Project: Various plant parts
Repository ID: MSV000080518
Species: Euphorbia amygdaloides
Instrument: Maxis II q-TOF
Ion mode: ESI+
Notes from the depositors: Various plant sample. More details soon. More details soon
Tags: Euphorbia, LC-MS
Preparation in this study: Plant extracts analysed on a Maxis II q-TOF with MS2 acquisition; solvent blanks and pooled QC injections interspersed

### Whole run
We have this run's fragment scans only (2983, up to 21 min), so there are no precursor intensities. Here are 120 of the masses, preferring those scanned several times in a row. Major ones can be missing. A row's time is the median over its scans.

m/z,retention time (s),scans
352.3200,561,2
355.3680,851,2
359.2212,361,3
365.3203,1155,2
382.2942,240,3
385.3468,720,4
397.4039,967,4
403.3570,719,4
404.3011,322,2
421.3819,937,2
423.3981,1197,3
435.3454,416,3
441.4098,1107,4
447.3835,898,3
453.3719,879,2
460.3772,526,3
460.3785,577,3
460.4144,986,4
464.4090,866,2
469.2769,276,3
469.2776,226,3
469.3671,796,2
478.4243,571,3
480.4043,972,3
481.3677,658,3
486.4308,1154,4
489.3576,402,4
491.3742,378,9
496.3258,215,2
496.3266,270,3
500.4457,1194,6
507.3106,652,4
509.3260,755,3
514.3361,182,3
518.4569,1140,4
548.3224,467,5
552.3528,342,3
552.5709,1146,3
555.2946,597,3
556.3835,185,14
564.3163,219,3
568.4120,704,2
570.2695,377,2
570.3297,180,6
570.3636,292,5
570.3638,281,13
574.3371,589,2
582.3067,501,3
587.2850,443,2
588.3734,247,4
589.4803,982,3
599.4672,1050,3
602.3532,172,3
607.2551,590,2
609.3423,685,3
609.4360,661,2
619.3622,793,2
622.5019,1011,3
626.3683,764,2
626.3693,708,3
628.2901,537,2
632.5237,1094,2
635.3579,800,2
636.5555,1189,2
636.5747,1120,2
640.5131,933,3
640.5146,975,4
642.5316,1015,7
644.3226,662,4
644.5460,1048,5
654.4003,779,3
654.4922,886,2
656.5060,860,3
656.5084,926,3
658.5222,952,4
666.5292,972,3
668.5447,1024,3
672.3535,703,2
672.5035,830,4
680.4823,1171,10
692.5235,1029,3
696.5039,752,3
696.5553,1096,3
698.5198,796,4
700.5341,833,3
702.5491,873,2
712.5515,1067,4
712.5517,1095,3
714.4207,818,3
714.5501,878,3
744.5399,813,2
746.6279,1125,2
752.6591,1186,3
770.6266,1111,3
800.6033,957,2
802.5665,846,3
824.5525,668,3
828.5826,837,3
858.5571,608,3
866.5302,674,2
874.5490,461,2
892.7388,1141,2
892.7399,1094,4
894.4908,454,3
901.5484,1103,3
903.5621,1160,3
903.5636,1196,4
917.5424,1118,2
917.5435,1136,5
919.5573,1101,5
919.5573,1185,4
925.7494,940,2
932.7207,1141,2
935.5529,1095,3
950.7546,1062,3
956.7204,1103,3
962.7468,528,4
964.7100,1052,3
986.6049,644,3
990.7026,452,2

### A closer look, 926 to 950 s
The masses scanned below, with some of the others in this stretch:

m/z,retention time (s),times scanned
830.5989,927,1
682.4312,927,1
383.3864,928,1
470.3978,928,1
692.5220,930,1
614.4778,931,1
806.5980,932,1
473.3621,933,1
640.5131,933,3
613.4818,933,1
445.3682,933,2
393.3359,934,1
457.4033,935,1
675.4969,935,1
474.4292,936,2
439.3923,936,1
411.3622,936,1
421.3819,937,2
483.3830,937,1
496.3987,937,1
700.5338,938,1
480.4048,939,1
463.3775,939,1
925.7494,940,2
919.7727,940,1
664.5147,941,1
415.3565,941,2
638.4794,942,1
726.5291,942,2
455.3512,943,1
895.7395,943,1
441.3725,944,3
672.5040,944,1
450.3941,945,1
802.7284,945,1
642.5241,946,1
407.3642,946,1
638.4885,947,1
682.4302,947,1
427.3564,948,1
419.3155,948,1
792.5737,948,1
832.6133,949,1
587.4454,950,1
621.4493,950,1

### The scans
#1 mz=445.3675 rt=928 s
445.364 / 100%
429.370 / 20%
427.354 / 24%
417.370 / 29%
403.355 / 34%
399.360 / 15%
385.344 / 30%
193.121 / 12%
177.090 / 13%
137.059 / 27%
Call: The ion is C29H49O3+. Estimated probability 0.97. Likely class: Prenol lipids.
Assigned peaks:
- 137.059 C8H9O2+
- 177.090 C11H13O2+
- 193.121 C12H17O2+
- 385.344 C27H45O+
- 399.360 C28H47O+
- 403.355 C27H47O2+
- 417.370 C28H49O2+
- 427.354 C29H47O2+
- 445.364 C29H49O3+ (precursor)

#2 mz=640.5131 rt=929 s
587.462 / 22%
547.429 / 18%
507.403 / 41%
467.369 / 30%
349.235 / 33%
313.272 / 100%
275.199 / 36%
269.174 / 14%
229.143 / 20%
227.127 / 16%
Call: Best ion formula, uncertain: C37H70NO7+.
Assigned peaks:
- 227.127 C12H19O4+
- 229.143 C12H21O4+
- 269.174 C15H25O4+
- 275.199 C18H27O2+
- 313.272 C19H37O3+
- 349.235 C21H33O4+
- 467.369 C28H51O5+
- 507.403 C31H55O5+
- 587.462 C37H63O5+

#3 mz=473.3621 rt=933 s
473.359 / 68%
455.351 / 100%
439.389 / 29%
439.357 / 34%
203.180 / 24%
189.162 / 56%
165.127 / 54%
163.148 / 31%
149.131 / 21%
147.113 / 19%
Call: The ion is C30H49O4+.

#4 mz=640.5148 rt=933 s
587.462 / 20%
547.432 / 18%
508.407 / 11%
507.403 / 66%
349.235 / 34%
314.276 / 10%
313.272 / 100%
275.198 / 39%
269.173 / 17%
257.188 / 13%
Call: Likely formula C37H66O7 ([M+NH4]+, ion C37H70NO7+). Estimated probability 0.70.
Assigned peaks:
- 257.188 C18H25O+
- 269.173 C15H25O4+
- 275.198 C18H27O2+
- 313.272 C19H37O3+
- 349.235 C21H33O4+
- 507.403 C31H55O5+
- 547.432 C34H59O5+
- 587.462 C37H63O5+

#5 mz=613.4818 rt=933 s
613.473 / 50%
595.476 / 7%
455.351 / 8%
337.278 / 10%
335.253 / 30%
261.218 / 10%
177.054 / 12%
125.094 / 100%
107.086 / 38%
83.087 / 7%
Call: By mass alone: 107.086 C8H11+.

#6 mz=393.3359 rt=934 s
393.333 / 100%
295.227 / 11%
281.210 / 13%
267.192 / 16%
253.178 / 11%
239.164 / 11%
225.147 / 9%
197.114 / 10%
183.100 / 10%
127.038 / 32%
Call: Likely formula C25H44O3 ([M+H]+, ion C25H45O3+). This scan alone may not settle the call. Estimated probability 0.71.
Assigned peaks:
- 127.038 C6H7O3+
- 183.100 C10H15O3+
- 225.147 C13H21O3+
- 253.178 C15H25O3+
- 281.210 C17H29O3+
- 393.333 C25H45O3+ (precursor)

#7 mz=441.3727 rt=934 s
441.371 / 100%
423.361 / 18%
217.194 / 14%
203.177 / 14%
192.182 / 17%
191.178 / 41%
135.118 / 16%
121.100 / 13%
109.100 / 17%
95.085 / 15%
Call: The ion is C30H49O2+. Estimated probability 1.00. Likely class: Prenol lipids.
Assigned peaks:
- 95.085 C7H11+
- 109.100 C8H13+
- 191.178 C14H23+
- 217.194 C16H25+
- 423.361 C30H47O+
- 441.371 C30H49O2+ (precursor)

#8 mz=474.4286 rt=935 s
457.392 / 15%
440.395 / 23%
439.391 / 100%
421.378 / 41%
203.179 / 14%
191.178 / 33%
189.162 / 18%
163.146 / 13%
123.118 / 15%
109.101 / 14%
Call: Likely formula C31H52O2 ([M+NH4]+, ion C31H56NO2+). Estimated probability 0.98.
Assigned peaks:
- 109.101 C8H13+
- 163.146 C12H19+
- 189.162 C14H21+
- 191.178 C14H23+
- 203.179 C15H23+
- 439.391 C31H51O+

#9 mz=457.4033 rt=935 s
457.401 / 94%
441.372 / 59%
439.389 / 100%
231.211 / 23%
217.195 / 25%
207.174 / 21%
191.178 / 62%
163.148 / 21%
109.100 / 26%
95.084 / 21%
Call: Comes out with scan 8, and together they fit one molecule, C31H52O2, as [M+NH4]+ there and [M+H]+ here. The ion is then C31H53O2+.
Assigned peaks:
- 95.084 C7H11+
- 109.100 C8H13+
- 191.178 C14H23+
- 217.195 C16H25+
- 439.389 C31H51O+
- 441.372 C30H49O2+
- 457.401 C31H53O2+ (precursor)

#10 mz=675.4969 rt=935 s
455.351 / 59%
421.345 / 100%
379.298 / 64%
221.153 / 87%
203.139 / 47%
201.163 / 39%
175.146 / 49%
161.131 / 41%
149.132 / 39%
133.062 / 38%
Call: Best ion formula, uncertain: C44H67O5+. Estimated probability 0.63.
Assigned peaks:
- 149.132 C11H17+
- 201.163 C15H21+
- 221.153 C14H21O2+
- 379.298 C27H39O+
- 421.345 C30H45O+
- 455.351 C30H47O3+

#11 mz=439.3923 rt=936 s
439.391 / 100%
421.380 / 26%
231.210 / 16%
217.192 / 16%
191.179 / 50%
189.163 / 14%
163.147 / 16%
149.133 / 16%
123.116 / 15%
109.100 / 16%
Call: Elutes with scan 8, and together they fit one molecule, C31H52O2, as [M+NH4]+ there and [M+H-H2O]+ here. That would make the ion C31H51O+.
Assigned peaks:
- 109.100 C8H13+
- 123.116 C9H15+
- 163.147 C12H19+
- 189.163 C14H21+
- 191.179 C14H23+
- 231.210 C17H27+
- 421.380 C31H49+
- 439.391 C31H51O+ (precursor)

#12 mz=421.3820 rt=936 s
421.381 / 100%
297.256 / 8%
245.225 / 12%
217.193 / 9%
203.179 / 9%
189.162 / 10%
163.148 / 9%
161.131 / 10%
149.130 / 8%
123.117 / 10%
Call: Elutes with scan 8, and the two masses fit one molecule, C31H52O2, as [M+NH4]+ there and [M+H-2H2O]+ here. So this ion is probably C31H49+.
Assigned peaks:
- 123.117 C9H15+
- 163.148 C12H19+
- 189.162 C14H21+
- 203.179 C15H23+
- 245.225 C18H29+
- 297.256 C22H33+
- 421.381 C31H49+ (precursor)

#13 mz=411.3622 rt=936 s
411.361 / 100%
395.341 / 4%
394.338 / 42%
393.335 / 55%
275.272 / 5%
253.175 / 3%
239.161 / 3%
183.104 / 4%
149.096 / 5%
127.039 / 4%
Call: Best ion formula, uncertain: C29H47O+. This scan alone may not settle the call.

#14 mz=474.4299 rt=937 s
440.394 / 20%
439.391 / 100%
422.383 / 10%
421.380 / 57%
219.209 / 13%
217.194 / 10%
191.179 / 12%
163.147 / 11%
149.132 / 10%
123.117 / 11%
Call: Likely formula C31H52O2 ([M+NH4]+, ion C31H56NO2+). Estimated probability 0.99.
Assigned peaks:
- 123.117 C9H15+
- 149.132 C11H17+
- 163.147 C12H19+
- 191.179 C14H23+
- 217.194 C16H25+
- 219.209 C16H27+
- 421.380 C31H49+
- 439.391 C31H51O+

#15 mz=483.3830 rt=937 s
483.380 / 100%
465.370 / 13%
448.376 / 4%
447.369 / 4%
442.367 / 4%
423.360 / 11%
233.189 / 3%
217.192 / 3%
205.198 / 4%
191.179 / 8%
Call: The ion is C32H51O3+.

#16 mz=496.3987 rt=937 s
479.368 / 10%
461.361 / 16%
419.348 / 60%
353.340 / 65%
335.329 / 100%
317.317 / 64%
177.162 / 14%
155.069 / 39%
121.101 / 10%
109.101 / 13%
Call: Likely formula C29H50O5 ([M+NH4]+, ion C29H54NO5+). Estimated probability 0.99.
Assigned peaks:
- 109.101 C8H13+
- 155.069 C8H11O3+
- 177.162 C13H21+
- 335.329 C23H43O+
- 353.340 C23H45O2+
- 419.348 C27H47O3+
- 461.361 C29H49O4+
- 479.368 C29H51O5+

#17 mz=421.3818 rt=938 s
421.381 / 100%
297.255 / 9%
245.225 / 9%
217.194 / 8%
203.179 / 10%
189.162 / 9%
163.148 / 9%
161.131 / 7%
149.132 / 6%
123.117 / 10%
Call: Appears at about the same time as scan 8, and the two masses fit one molecule, C31H52O2, as [M+NH4]+ there and [M+H-2H2O]+ here. That would make the ion C31H49+.
Assigned peaks:
- 123.117 C9H15+
- 149.132 C11H17+
- 163.148 C12H19+
- 189.162 C14H21+
- 203.179 C15H23+
- 217.194 C16H25+
- 245.225 C18H29+
- 297.255 C22H33+
- 421.381 C31H49+ (precursor)

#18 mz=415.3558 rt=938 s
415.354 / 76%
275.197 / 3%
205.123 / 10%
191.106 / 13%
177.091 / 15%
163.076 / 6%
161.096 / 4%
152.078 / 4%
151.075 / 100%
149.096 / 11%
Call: The ion is C28H47O2+. Estimated probability 0.99.
Assigned peaks:
- 149.096 C10H13O+
- 151.075 C9H11O2+
- 191.106 C12H15O2+
- 415.354 C28H47O2+ (precursor)

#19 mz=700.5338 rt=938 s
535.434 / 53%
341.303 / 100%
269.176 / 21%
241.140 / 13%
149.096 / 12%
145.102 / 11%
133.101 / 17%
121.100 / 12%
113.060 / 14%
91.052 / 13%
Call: By mass alone: 149.096 C10H13O+.

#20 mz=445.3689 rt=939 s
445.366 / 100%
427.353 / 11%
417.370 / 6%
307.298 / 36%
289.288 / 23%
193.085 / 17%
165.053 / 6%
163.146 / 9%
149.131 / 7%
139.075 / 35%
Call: The ion is C29H49O3+. Estimated probability 0.91.
Assigned peaks:
- 139.075 C8H11O2+
- 149.131 C11H17+
- 163.146 C12H19+
- 165.053 C9H9O3+
- 193.085 C11H13O3+
- 289.288 C21H37+
- 307.298 C21H39O+
- 417.370 C28H49O2+
- 427.353 C29H47O2+
- 445.366 C29H49O3+ (precursor)

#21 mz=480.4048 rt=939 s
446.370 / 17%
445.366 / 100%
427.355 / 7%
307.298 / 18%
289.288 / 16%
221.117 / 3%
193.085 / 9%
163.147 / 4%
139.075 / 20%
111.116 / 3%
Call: Likely formula C29H50O4 ([M+NH4]+, ion C29H54NO4+). Estimated probability 0.91.
Assigned peaks:
- 139.075 C8H11O2+
- 163.147 C12H19+
- 193.085 C11H13O3+
- 289.288 C21H37+
- 307.298 C21H39O+
- 427.355 C29H47O2+
- 445.366 C29H49O3+

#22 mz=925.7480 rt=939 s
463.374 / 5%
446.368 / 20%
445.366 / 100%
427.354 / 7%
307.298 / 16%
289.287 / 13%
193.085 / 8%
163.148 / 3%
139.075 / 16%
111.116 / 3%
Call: Appears at about the same time as scan 21, and together they fit one molecule, C29H50O4, as [M+NH4]+ there and [2M+H]+ here. So this ion is probably C58H101O8+.
Assigned peaks:
- 139.075 C8H11O2+
- 193.085 C11H13O3+
- 289.287 C21H37+
- 307.298 C21H39O+
- 427.354 C29H47O2+
- 445.366 C29H49O3+
- 463.374 C29H51O4+

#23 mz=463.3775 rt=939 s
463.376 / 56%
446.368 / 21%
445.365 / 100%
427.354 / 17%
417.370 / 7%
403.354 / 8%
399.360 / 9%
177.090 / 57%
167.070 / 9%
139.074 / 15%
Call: Elutes with scan 21, and the two masses fit one molecule, C29H50O4, as [M+NH4]+ there and [M+H]+ here. So this ion is probably C29H51O4+.
Assigned peaks:
- 139.074 C8H11O2+
- 167.070 C9H11O3+
- 177.090 C11H13O2+
- 399.360 C28H47O+
- 403.354 C27H47O2+
- 417.370 C28H49O2+
- 427.354 C29H47O2+
- 445.365 C29H49O3+
- 463.376 C29H51O4+ (precursor)

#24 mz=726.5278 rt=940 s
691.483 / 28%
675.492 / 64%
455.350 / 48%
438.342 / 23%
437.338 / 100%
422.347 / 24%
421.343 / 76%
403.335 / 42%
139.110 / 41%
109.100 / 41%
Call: Best ion formula, uncertain: C44H72NO7+. Estimated probability 0.72.
Assigned peaks:
- 109.100 C8H13+
- 139.110 C9H15O+
- 403.335 C30H43+
- 421.343 C30H45O+
- 437.338 C30H45O2+
- 455.350 C30H47O3+

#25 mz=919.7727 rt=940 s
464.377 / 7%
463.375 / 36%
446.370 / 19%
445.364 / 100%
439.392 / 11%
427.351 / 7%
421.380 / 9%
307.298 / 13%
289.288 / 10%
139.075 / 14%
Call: Best ion formula, uncertain: C60H103O6+.
Assigned peaks:
- 139.075 C8H11O2+
- 289.288 C21H37+
- 307.298 C21H39O+
- 421.380 C31H49+
- 439.392 C31H51O+
- 445.364 C29H49O3+
- 463.375 C29H51O4+

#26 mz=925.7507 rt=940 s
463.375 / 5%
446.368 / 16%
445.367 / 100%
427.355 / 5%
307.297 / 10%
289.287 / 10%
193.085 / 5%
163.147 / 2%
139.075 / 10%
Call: Appears at about the same time as scan 21, and together they fit one molecule, C29H50O4, as [M+NH4]+ there and [2M+H]+ here. That would make the ion C58H101O8+.
Assigned peaks:
- 139.075 C8H11O2+
- 193.085 C11H13O3+
- 289.287 C21H37+
- 307.297 C21H39O+
- 427.355 C29H47O2+
- 445.367 C29H49O3+
- 463.375 C29H51O4+

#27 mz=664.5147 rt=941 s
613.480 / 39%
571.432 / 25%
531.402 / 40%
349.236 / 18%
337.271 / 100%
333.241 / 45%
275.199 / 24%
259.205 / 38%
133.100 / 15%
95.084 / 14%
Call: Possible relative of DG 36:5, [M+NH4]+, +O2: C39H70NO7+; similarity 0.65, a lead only.

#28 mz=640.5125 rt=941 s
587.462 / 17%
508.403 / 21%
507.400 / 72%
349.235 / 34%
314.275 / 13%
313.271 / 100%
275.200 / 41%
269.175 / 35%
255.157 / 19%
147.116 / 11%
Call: The ion is C37H70NO7+. Estimated probability 0.97.
Assigned peaks:
- 147.116 C11H15+
- 255.157 C14H23O4+
- 269.175 C18H23NO+•
- 275.200 C18H27O2+
- 313.271 C19H37O3+
- 349.235 C21H33O4+
- 507.400 C31H55O5+
- 587.462 C37H63O5+

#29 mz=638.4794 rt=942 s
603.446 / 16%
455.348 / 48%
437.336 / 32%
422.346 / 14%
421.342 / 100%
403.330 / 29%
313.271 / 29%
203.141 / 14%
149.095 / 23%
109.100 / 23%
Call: By mass alone: 149.095 C10H13O+.

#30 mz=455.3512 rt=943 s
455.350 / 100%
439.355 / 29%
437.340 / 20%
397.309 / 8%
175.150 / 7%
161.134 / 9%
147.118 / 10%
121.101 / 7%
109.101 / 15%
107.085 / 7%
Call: Likely formula C30H46O3 ([M+H]+, ion C30H47O3+).

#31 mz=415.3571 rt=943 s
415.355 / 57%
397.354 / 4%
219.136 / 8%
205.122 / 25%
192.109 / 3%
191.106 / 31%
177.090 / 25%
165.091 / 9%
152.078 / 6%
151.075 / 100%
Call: The ion is C28H47O2+. Estimated probability 0.99.
Assigned peaks:
- 151.075 C9H11O2+
- 165.091 C10H13O2+
- 177.090 C11H13O2+
- 191.106 C12H15O2+
- 205.122 C13H17O2+
- 219.136 C14H19O2+
- 415.355 C28H47O2+ (precursor)
Structure candidates for C28H46O2 [M+H]+, most likely first:
- CC(C)=CCCC(C)CCCC(C)CCCC1(C)CCc2cc(O)c(C)c(C)c2O1 (0.15)
- CC(C)=CCCC(C)CCCC(C)CCCC1(C)CCc2c(C)c(O)cc(C)c2O1 (0.07)
- not listed (0.78)

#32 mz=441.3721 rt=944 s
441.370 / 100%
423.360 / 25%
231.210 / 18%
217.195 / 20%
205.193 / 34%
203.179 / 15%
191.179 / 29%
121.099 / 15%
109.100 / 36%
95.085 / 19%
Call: The ion is C30H49O2+. Estimated probability 1.00.
Assigned peaks:
- 95.085 C7H11+
- 109.100 C8H13+
- 191.179 C14H23+
- 203.179 C15H23+
- 205.193 C15H25+
- 231.210 C17H27+
- 423.360 C30H47O+
- 441.370 C30H49O2+ (precursor)

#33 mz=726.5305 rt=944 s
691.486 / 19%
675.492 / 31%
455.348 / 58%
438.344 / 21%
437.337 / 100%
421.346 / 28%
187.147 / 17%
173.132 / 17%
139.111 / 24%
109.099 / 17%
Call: Best ion formula, uncertain: C44H72NO7+. Estimated probability 0.72.
Assigned peaks:
- 139.111 C9H15O+
- 173.132 C13H17+
- 187.147 C14H19+
- 421.346 C30H45O+
- 437.337 C30H45O2+
- 455.348 C30H47O3+

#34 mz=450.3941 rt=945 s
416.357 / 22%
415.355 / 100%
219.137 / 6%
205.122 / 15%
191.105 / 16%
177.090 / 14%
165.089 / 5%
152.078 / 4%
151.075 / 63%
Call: Likely formula C28H48O3 ([M+NH4]+, ion C28H52NO3+). Estimated probability 0.88. Likely class: Prenol lipids.
Assigned peaks:
- 151.075 C9H11O2+
- 165.089 C10H13O2+
- 177.090 C11H13O2+
- 191.105 C12H15O2+
- 205.122 C13H17O2+
- 219.137 C14H19O2+
- 415.355 C28H47O2+

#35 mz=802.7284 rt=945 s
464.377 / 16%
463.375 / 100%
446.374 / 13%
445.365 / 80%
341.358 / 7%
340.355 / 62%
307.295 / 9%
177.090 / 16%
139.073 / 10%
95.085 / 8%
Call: By mass alone: 95.085 C7H11+.

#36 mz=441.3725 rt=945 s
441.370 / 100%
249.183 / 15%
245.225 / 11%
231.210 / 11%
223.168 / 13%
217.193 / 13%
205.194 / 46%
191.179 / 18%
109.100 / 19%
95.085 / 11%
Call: The ion is C30H49O2+. Estimated probability 1.00.
Assigned peaks:
- 95.085 C7H11+
- 109.100 C8H13+
- 191.179 C14H23+
- 205.194 C15H25+
- 217.193 C16H25+
- 223.168 C14H23O2+
- 231.210 C17H27+
- 245.225 C18H29+
- 249.183 C16H25O2+
- 441.370 C30H49O2+ (precursor)

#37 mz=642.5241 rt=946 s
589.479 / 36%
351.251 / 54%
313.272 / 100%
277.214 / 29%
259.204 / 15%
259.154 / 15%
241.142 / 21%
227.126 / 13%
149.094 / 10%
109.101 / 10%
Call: No confident match or formula.

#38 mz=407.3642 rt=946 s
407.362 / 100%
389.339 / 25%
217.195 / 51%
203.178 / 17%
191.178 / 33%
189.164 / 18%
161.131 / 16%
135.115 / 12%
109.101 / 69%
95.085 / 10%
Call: By mass alone: 109.101 C8H13+, 95.085 C7H11+. Tentative formulas, best first: C25H47N2O2+ 0.11.

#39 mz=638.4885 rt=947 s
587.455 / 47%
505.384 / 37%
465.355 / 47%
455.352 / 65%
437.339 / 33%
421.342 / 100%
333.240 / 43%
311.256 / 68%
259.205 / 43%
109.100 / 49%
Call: By mass alone: 109.100 C8H13+.

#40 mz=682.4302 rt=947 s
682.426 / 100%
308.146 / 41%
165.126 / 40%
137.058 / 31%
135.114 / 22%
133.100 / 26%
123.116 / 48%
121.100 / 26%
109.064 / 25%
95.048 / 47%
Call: By mass alone: 123.116 C9H15+.

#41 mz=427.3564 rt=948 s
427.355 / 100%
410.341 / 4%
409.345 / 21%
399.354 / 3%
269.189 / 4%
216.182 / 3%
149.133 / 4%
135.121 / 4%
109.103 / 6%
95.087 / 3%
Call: The ion is C29H47O2+.

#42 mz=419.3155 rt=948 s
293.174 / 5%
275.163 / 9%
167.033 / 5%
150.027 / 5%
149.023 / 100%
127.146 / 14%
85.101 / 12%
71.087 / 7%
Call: [M+H]+ of C26H42O4; a weak lead is Diisononyl phthalate, CC(C)CCCCCCOC(=O)c1ccccc1C(=O)OCCCCCCC(C)C or something close to it. Estimated probability 0.56. Likely class: Benzene and substituted derivatives.
Assigned peaks:
- 85.101 C6H13+
- 149.023 C8H5O3+
- 167.033 C8H7O4+
- 275.163 C17H23O3+
- 293.174 C17H25O4+

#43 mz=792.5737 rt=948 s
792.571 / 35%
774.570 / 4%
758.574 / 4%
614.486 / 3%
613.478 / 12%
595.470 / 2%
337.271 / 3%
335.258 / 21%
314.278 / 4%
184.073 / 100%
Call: Likely the lipid PC 34:1;O2 (C42H82NO10P, [M+H]+). This scan alone may not settle the call. Estimated probability 0.73.
Assigned peaks:
- 184.073 C5H15NO4P+
- 792.571 C42H83NO10P+ (precursor)

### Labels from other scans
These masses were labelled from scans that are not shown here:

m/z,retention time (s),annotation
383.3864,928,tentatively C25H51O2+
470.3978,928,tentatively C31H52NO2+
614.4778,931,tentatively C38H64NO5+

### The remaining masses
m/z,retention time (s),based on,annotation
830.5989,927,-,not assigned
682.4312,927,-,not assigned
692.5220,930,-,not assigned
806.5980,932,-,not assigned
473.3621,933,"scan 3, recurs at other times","probably C30H49O4+ (perhaps background, or a peak's tail)"
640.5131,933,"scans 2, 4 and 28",probably C37H66O7 [M+NH4]+
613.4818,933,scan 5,not assigned
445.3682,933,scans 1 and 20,C29H49O3+
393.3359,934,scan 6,probably C25H44O3 [M+H]+
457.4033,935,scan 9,probably C31H52O2 [M+H]+
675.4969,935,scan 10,tentatively C44H67O5+
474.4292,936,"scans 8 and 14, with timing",probably [M+NH4]+ of the molecule that gives 457.4033 (C31H52O2)
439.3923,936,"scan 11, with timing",probably [M+H-H2O]+ of the molecule that gives 457.4033 (C31H52O2)
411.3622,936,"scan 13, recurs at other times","tentatively C29H47O+ (perhaps background, or a peak's tail)"
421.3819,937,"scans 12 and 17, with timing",probably [M+H-2H2O]+ of the molecule that gives 457.4033 (C31H52O2)
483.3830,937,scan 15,probably C32H51O3+
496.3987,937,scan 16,probably C29H50O5 [M+NH4]+
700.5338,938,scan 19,not assigned
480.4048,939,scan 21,probably C29H50O4 [M+NH4]+
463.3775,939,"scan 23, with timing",probably [M+H]+ of the molecule that gives 480.4048 (C29H50O4)
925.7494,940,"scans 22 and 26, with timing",probably [2M+H]+ of the molecule that gives 480.4048 (C29H50O4)
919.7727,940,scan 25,tentatively C60H103O6+
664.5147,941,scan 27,not assigned
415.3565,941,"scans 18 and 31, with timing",probably [M+H-H2O]+ of the molecule that gives 450.3941 (C28H48O3)
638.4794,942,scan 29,not assigned
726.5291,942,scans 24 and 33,tentatively C44H72NO7+
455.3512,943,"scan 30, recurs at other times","probably C30H46O3 [M+H]+ (perhaps background, or a peak's tail)"
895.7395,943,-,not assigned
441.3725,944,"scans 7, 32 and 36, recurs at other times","C30H49O2+ (perhaps background, or a peak's tail)"
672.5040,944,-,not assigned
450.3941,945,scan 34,probably C28H48O3 [M+NH4]+
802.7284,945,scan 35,not assigned
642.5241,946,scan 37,not assigned
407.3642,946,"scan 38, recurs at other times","not assigned (perhaps background, or a peak's tail)"
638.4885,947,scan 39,not assigned
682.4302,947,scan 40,not assigned
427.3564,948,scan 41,probably C29H47O2+
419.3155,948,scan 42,"tentatively Diisononyl phthalate or an isomer, C26H42O4 [M+H]+, usually a lab contaminant"
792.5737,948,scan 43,"likely PC 34:1;O2, C42H82NO10P [M+H]+"
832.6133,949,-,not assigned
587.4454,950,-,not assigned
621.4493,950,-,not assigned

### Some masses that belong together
- At 935 s, 4 masses probably come from one molecule, C31H52O2: 457.4033 [M+H]+, 474.4292 [M+NH4]+, 439.3923 [M+H-H2O]+ and 421.3819 [M+H-2H2O]+.
- At 939 s, 3 masses probably come from one molecule, C29H50O4: 480.4048 [M+NH4]+, 463.3775 [M+H]+ and 925.7494 [2M+H]+.
- At 945 s, 2 masses probably come from one molecule, C28H48O3: 450.3941 [M+NH4]+ and 415.3565 [M+H-H2O]+.